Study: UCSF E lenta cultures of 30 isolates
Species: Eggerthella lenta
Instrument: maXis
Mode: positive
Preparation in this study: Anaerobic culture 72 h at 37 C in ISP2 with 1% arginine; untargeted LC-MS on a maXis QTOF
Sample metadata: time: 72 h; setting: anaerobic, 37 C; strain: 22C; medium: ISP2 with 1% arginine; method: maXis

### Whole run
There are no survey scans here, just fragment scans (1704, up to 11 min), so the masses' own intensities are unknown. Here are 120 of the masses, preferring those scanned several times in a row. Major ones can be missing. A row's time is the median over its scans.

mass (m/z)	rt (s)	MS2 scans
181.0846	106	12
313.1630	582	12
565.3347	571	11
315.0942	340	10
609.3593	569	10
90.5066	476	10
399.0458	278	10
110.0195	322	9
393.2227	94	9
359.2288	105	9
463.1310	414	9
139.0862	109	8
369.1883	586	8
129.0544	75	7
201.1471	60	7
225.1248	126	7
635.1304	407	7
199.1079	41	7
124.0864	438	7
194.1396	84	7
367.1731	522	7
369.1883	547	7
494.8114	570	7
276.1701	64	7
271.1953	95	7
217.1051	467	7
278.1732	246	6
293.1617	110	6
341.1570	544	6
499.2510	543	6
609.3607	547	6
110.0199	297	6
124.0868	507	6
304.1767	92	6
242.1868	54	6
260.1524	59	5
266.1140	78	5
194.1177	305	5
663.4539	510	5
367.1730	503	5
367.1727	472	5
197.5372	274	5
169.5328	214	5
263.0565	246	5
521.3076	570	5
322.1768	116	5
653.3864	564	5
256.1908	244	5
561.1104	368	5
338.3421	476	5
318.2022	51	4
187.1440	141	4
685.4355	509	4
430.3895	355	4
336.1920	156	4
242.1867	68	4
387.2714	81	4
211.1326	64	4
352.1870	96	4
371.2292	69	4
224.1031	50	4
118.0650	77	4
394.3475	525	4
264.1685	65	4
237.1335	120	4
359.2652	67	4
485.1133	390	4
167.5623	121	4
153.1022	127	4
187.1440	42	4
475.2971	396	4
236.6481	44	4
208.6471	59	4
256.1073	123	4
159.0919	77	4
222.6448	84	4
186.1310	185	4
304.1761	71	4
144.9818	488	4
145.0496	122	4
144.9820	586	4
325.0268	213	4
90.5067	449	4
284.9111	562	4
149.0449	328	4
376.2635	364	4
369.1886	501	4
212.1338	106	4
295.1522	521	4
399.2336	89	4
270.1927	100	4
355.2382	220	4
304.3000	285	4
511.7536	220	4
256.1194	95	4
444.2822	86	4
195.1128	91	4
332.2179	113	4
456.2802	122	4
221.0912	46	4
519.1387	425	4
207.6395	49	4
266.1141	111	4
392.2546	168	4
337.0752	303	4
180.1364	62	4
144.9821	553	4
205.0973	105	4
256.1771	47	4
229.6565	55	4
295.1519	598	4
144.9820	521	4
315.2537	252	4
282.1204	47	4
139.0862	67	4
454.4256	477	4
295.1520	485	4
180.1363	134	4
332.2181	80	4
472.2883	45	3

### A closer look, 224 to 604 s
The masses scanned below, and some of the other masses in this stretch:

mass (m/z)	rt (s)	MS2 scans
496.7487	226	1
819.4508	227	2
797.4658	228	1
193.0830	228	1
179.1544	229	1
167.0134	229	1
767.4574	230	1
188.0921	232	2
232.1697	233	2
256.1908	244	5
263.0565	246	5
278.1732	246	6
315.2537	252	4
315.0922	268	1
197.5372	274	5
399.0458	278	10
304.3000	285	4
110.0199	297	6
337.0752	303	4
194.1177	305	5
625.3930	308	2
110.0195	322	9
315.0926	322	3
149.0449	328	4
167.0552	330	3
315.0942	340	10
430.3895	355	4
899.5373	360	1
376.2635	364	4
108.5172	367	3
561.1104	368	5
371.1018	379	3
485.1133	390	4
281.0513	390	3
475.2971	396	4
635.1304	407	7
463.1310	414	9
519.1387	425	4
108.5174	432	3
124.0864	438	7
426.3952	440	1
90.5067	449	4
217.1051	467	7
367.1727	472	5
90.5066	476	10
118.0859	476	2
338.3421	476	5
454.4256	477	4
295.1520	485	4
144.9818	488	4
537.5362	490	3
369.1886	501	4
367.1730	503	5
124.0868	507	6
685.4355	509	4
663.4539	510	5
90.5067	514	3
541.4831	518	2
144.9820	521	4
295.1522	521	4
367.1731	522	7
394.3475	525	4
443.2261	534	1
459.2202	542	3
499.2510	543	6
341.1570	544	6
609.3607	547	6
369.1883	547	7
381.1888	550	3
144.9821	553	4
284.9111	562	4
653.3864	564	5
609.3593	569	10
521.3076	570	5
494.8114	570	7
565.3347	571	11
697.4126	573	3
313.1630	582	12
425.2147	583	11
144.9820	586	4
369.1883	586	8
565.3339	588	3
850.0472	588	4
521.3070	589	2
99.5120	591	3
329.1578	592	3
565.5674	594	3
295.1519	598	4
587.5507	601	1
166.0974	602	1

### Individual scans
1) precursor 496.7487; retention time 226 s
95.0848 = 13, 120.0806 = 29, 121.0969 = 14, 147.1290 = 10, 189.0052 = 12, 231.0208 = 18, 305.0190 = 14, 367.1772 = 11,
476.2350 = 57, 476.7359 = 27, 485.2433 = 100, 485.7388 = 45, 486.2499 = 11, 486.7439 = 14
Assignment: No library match. No confident formula. Small ions: 121.0969 C4H13N2O2+, 120.0806 C8H10N+, 95.0848 C7H11+.

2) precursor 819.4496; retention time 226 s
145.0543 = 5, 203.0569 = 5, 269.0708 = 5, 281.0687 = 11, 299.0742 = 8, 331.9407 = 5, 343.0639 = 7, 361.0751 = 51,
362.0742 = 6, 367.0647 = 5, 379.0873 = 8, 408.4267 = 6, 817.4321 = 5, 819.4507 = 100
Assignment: Ion C42H68NaO14+, likely [M+Na]+ of C42H68O14; structure open. (p = 0.80).
Possible structures for C42H68O14 [M+Na]+ (probability): Soyasaponin III, CC1(C)CC(O)C2(C)CCC3(C)C(=CCC4C5(C)CCC(OC6OC(C(=O)O)C(O)C(O)C6OC6OC(CO)C(O)C(O)C6O)C(C)(CO)C5CCC43C)C2C1, p=0.29; CC1(C)CCC2(CO)C(O)CC3(C)C(=CCC4C5(C)CCC(OC6OC(C(=O)O)C(O)C(OC7OC(CO)C(O)C(O)C7O)C6O)C(C)(C)C5CCC43C)C2C1, p=0.03; none of these, p=0.68
Fragment ions: m/z 379.0873 C14H19O12+; m/z 819.4507 C42H68NaO14+ precursor

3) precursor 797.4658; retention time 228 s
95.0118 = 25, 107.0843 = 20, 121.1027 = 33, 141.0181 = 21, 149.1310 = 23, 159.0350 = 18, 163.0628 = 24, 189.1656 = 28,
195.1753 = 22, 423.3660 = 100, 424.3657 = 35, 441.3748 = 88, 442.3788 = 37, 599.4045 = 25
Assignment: Elutes with scan 2, and the two masses fit one molecule, C42H68O14, as [M+Na]+ there and [M+H]+ here. The ion is then C42H69O14+.

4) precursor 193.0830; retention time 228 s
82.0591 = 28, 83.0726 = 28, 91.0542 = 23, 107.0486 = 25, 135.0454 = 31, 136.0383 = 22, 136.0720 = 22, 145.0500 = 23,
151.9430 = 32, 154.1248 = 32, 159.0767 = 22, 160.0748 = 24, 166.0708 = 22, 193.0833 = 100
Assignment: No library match. No confident formula. Neutral losses: HCN to 166.0708.

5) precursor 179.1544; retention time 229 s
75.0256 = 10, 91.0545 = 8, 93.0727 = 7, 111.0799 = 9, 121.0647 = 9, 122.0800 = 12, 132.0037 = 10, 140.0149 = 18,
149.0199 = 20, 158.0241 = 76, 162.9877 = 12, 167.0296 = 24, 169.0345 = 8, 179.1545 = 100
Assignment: Ion formula probably C11H19N2+. This scan alone may not settle the call. Some main peaks are unassigned, so the spectrum may be mixed.

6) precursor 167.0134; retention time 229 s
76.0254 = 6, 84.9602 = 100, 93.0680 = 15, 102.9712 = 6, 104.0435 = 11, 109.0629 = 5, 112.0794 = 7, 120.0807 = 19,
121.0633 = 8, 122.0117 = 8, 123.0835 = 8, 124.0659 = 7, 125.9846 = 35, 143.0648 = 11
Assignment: Likely inorganic or metal-containing ion. This scan alone may not settle the call. (p = 0.75)

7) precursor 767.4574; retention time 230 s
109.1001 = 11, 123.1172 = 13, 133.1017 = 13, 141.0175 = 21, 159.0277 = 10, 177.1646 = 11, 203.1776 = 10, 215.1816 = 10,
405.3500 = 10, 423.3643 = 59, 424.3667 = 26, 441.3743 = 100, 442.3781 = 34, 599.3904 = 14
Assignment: [M+H]+ of C41H66O13; probably Soyasaponin IV, CC1(C)CC(O)C2(C)CCC3(C)C(=CCC4C5(C)CCC(OC6OC(C(=O)O)C(O)C(O)C6OC6OCC(O)C(O)C6O)C(C)(CO)C5CCC43C)C2C1 or a near isomer. (p = 0.80).
Possible structures for C41H66O13 [M+H]+ (probability): Soyasaponin IV, CC1(C)CC(O)C2(C)CCC3(C)C(=CCC4C5(C)CCC(OC6OC(C(=O)O)C(O)C(O)C6OC6OCC(O)C(O)C6O)C(C)(CO)C5CCC43C)C2C1, p=0.29; CC1(C)CC(O)C2(C)CCC3(C)C(=CCC4C5(C)CCC(OC6OC(C(=O)O)C(O)C(O)C6OC6OC(CO)C(O)C6O)C(C)(CO)C5CCC43C)C2C1, p=0.05; none of these, p=0.66
Fragment ions: m/z 109.1001 C8H13+; m/z 123.1172 C9H15+; m/z 133.1017 C10H13+; m/z 141.0175 C6H5O4+; m/z 159.0277 C6H7O5+; m/z 177.1646 C13H21+; m/z 405.3500 C30H45+; m/z 423.3643 C30H47O+; m/z 441.3743 C30H49O2+; m/z 599.3904 C36H55O7+

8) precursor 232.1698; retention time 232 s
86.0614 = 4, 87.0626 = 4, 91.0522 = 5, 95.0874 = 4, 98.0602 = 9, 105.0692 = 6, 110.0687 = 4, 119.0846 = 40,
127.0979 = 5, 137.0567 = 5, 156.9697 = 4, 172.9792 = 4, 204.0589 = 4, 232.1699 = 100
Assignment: Ion C15H22NO+, likely [M+H]+ of C15H21NO; structure open. (p = 0.80).
Fragment ions: m/z 98.0602 C5H8NO+; m/z 105.0692 C8H9+; m/z 119.0846 C9H11+; m/z 232.1699 C15H22NO+ precursor

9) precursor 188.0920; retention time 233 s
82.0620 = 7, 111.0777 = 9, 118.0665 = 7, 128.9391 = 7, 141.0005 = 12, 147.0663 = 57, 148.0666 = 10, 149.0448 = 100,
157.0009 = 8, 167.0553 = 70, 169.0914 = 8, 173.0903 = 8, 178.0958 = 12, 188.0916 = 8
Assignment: Likely siloxane background ion. This scan alone may not settle the call. (p = 0.93)

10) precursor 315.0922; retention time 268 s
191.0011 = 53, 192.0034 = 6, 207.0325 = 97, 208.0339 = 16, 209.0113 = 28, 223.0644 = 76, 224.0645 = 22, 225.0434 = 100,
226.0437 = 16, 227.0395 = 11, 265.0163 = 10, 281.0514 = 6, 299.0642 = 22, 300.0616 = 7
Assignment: Likely siloxane background ion. (p = 0.95)

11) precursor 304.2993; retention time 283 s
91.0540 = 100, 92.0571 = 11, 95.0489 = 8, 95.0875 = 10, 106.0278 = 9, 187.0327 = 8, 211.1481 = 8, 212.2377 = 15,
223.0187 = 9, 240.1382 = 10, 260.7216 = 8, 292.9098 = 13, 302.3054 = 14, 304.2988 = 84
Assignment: Tentatively Benzododecinium, CCCCCCCCCCCC[N+](C)(C)Cc1ccccc1 or a related isomer (C21H38N, [M]+). (p = 0.57). Class: Benzene and substituted derivatives.
Fragment ions: m/z 91.0540 C7H7+; m/z 212.2377 C14H30N+; m/z 304.2988 C21H38N+ precursor

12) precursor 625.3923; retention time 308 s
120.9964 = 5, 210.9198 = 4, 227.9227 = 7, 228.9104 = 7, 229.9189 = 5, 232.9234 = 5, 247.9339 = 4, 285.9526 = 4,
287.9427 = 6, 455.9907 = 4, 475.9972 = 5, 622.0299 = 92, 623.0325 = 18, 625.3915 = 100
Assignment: Ion formula probably C34H57O10+. The call may need more than this one scan. Some main peaks are unassigned, so the spectrum may be mixed.

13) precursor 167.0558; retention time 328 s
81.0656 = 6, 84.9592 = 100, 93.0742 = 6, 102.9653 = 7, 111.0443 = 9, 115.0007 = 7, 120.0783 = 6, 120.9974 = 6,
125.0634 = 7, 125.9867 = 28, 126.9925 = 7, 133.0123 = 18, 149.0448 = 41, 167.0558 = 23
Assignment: Likely siloxane background ion. This scan alone may not settle the call. (p = 0.93)

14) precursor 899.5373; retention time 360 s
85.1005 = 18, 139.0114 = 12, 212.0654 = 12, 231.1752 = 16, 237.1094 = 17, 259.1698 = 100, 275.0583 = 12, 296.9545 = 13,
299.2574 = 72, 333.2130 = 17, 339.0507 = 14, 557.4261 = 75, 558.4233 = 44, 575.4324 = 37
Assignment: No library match. No confident formula. Neutral losses: C12H20O10 to 575.4324. Small ions: 85.1005 C6H13+.

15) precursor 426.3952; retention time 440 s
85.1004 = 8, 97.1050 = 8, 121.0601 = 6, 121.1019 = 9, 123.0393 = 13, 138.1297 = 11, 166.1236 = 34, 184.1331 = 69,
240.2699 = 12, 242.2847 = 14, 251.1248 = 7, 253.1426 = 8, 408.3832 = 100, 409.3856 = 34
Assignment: Ion C26H52NO3+, likely [M+H]+ of C26H51NO3; structure open. (p = 0.92). Class: Fatty Acyls.
Possible structures for C26H51NO3 [M+H]+ (probability): CCCCCCCCCCCCCCCCNC(=O)CCCCCCCCC(=O)O (in silico), p=0.18; none of these, p=0.82
Fragment ions: m/z 85.1004 C6H13+; m/z 121.1019 C9H13+; m/z 166.1236 C10H16NO+; m/z 184.1331 C10H18NO2+; m/z 240.2699 C16H34N+; m/z 242.2847 C16H36N+; m/z 408.3832 C26H50NO2+

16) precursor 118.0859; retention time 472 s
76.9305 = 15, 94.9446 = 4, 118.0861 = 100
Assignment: Composition C5H12NO2+; not identified further. This scan alone may not settle the call.

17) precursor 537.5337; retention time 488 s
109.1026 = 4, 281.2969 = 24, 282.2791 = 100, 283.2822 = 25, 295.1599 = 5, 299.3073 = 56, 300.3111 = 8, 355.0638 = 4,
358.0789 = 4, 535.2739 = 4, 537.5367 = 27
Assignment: Ion C34H69N2O2+, likely [M+H]+ of C34H68N2O2; structure open. This scan alone may not settle the call. (p = 0.83).
Possible structures for C34H68N2O2 [M+H]+ (probability): N-[2-(hexadecanoylamino)ethyl]hexadecanamide, CCCCCCCCCCCCCCCC(=O)NCCNC(=O)CCCCCCCCCCCCCCC, p=0.16; 2-hexyl-N-[2-(2-hexyldecanoylamino)ethyl]decanamide, CCCCCCCCC(CCCCCC)C(=O)NCCNC(=O)C(CCCCCC)CCCCCCCC, p=0.05; none of these, p=0.79
Fragment ions: m/z 282.2791 C18H36NO+; m/z 299.3073 C18H39N2O+; m/z 537.5367 C34H69N2O2+ precursor

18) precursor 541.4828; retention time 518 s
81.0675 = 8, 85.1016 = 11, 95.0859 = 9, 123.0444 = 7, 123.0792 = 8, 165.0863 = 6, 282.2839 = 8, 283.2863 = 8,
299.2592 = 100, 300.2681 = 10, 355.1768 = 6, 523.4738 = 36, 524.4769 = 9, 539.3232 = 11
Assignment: Composition C33H65O5+; not identified further. (p = 0.95). Class: Glycerolipids.
Fragment ions: m/z 85.1016 C6H13+; m/z 95.0859 C7H11+; m/z 123.0444 C7H7O2+; m/z 299.2592 C18H35O3+; m/z 523.4738 C33H63O4+

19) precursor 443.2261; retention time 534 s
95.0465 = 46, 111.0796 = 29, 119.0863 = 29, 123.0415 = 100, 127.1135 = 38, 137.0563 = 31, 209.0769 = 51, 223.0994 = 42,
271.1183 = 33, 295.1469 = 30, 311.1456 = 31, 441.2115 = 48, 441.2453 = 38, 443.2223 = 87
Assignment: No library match. No confident formula. Small ions: 119.0863 C9H11+.

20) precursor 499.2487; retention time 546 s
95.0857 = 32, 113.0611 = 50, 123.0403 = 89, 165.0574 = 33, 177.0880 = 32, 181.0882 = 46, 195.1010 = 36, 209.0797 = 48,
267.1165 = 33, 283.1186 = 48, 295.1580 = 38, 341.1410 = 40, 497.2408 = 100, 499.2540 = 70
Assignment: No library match. No confident formula. Small ions: 95.0857 C7H11+.

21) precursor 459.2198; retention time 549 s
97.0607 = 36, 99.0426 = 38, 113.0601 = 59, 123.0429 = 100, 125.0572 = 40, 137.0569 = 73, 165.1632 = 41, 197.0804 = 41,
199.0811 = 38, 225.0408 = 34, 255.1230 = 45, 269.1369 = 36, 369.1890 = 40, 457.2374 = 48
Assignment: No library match. No confident formula. Small ions: 165.1632 C12H21+, 113.0601 C6H9O2+.

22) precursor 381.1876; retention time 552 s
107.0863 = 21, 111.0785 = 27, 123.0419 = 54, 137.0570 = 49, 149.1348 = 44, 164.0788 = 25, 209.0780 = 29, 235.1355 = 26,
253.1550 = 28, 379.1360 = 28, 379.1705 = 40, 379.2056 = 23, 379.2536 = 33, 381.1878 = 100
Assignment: Ion formula probably C18H30NaO7+. The call may need more than this one scan.

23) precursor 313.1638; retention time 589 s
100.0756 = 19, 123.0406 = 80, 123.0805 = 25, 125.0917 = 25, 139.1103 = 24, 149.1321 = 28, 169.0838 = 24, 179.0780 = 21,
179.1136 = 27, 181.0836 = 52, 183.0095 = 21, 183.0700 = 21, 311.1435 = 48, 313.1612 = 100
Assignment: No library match. No confident formula. Small ions: 149.1321 C11H17+.

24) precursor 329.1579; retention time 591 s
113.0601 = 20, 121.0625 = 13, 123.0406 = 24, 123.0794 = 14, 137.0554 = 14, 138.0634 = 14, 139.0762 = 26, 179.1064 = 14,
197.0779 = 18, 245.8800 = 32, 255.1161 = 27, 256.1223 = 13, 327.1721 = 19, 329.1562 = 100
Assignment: Ion formula probably C14H26NaO7+. This ion alone may not settle the call.

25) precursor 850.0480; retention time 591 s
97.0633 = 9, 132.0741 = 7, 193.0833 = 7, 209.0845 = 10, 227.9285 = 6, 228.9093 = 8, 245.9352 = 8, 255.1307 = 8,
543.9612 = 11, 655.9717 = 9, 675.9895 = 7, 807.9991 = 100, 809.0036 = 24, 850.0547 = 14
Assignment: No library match. No confident formula. Neutral losses: C3H6 to 807.9991.

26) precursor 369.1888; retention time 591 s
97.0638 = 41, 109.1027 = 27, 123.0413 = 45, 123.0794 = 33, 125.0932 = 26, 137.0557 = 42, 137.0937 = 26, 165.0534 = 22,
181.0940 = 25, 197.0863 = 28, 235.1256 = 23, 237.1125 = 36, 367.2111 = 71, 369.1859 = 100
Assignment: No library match. No confident formula.

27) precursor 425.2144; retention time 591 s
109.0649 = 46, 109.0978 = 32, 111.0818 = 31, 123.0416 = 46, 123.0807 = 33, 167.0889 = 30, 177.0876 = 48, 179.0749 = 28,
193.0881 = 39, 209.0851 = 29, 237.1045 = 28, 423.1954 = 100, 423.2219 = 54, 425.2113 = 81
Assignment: Ion formula probably C20H34NaO8+. The call may need more than this one scan.

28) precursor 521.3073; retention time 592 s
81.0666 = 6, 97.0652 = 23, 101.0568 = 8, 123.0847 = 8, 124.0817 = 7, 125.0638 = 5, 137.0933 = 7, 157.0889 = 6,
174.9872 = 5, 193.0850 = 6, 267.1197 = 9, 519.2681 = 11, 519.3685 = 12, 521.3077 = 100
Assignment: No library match. No confident formula. Small ions: 97.0652 C6H9O+.

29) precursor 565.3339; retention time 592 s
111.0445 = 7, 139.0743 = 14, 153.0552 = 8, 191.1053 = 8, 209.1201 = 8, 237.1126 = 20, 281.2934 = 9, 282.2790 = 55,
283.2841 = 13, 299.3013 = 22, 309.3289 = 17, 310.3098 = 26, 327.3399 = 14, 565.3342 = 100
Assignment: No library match. No confident formula. Small ions: 153.0552 C8H9O3+, 111.0445 C6H7O2+.

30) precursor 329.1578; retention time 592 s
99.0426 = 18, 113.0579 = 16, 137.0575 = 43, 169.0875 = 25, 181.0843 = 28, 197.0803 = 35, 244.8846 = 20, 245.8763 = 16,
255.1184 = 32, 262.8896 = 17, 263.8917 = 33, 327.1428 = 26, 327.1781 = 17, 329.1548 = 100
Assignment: Ion formula probably C14H26NaO7+. This ion alone may not settle the call.

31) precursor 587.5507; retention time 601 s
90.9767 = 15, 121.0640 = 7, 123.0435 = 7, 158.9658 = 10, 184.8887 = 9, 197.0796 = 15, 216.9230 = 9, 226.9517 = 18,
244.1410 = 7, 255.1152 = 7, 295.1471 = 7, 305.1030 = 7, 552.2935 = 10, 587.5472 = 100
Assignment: Composition C36H72N2NaO2+; not identified further. This ion alone may not settle the call.

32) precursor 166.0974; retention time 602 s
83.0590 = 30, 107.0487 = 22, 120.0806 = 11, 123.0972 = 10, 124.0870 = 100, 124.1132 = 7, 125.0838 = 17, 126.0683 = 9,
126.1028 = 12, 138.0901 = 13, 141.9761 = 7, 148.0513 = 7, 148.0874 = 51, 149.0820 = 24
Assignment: Ion formula probably C8H12N3O+. (p = 0.58).
Fragment ions: m/z 107.0487 C7H7O+; m/z 124.0870 C6H10N3+; m/z 148.0874 C8H10N3+

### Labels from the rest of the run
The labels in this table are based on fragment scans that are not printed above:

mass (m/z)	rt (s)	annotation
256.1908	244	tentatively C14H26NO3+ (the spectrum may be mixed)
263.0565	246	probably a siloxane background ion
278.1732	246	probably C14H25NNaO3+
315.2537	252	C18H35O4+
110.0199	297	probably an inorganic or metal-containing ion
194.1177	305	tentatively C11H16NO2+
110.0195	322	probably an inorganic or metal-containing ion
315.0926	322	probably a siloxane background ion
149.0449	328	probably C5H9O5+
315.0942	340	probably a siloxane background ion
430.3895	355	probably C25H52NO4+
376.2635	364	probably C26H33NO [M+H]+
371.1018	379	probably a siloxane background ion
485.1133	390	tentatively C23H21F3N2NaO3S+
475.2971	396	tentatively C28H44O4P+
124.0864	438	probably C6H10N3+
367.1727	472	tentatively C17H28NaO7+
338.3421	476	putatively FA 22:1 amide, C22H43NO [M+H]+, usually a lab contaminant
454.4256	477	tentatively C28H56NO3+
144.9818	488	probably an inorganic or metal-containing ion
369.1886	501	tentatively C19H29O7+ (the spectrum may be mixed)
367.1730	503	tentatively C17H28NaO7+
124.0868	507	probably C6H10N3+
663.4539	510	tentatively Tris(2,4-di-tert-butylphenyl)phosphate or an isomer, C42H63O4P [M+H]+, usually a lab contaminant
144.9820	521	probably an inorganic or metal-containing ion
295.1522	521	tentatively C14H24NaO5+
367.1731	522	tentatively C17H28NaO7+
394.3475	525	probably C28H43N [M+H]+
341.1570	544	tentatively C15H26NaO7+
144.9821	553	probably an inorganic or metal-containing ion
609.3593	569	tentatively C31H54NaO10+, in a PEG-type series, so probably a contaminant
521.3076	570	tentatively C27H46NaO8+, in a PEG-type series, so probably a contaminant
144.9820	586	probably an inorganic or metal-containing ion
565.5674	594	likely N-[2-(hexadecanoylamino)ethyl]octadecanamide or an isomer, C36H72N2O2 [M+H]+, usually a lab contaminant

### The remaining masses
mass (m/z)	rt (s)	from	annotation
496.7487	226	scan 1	unknown
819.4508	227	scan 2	probably C42H68O14 [M+Na]+
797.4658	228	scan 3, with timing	probably [M+H]+ of the molecule that gives 819.4508 (C42H68O14)
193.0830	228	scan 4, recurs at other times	unknown (perhaps background, or a peak's tail)
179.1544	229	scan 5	tentatively C11H19N2+ (the spectrum may be mixed)
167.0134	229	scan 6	probably an inorganic or metal-containing ion
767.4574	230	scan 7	likely Soyasaponin IV or an isomer, C41H66O13 [M+H]+
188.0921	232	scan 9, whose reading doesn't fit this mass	unknown
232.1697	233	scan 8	probably C15H21NO [M+H]+
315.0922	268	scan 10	probably a siloxane background ion
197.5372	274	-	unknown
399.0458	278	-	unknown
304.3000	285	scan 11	tentatively Benzododecinium or an isomer, C21H38N [M]+, usually a lab contaminant
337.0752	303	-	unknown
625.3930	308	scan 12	tentatively C34H57O10+ (the spectrum may be mixed), in a PEG-type series, so probably a contaminant
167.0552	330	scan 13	probably a siloxane background ion
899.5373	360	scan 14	unknown
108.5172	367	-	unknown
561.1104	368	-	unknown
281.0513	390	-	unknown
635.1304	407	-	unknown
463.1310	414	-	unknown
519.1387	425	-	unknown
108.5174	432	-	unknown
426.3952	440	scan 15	probably C26H51NO3 [M+H]+
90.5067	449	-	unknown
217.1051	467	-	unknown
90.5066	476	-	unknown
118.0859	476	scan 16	probably C5H12NO2+
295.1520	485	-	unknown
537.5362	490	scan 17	probably C34H68N2O2 [M+H]+
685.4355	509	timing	probably [M+Na]+ of the molecule that gives 663.4539 (tentatively Tris(2,4-di-tert-butylphenyl)phosphate or an isomer), usually a lab contaminant
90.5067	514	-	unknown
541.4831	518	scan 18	C33H65O5+
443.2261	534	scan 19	unknown
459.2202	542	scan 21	unknown
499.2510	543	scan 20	unknown
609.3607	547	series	probably a PEG-type polymer or detergent, in a series 44.026 Da apart in neutral mass
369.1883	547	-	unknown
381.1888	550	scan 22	tentatively C18H30NaO7+
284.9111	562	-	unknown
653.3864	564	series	probably a PEG-type polymer or detergent, in a series 44.026 Da apart in neutral mass
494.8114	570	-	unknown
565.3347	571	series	probably a PEG-type polymer or detergent, in a series 44.026 Da apart in neutral mass
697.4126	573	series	probably a PEG-type polymer or detergent, in a series 44.026 Da apart in neutral mass
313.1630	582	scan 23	unknown
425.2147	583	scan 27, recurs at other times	tentatively C20H34NaO8+ (perhaps background, or a peak's tail)
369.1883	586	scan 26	unknown
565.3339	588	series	probably a PEG-type polymer or detergent, in a series 44.026 Da apart in neutral mass
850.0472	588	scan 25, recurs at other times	unknown (perhaps background, or a peak's tail)
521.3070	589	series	probably a PEG-type polymer or detergent, in a series 44.026 Da apart in neutral mass
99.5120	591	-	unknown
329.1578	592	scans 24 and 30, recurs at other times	tentatively C14H26NaO7+ (perhaps background, or a peak's tail)
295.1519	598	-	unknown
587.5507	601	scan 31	probably C36H72N2NaO2+
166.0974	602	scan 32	tentatively C8H12N3O+

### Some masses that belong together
- At 227 s, 2 masses probably come from one molecule, C42H68O14: 819.4508 [M+Na]+ and 797.4658 [M+H]+.
- At 510 s, 2 masses probably come from one molecule, tentatively Tris(2,4-di-tert-butylphenyl)phosphate or an isomer (C42H63O4P), usually a lab contaminant: 663.4539 [M+H]+ and 685.4355 [M+Na]+.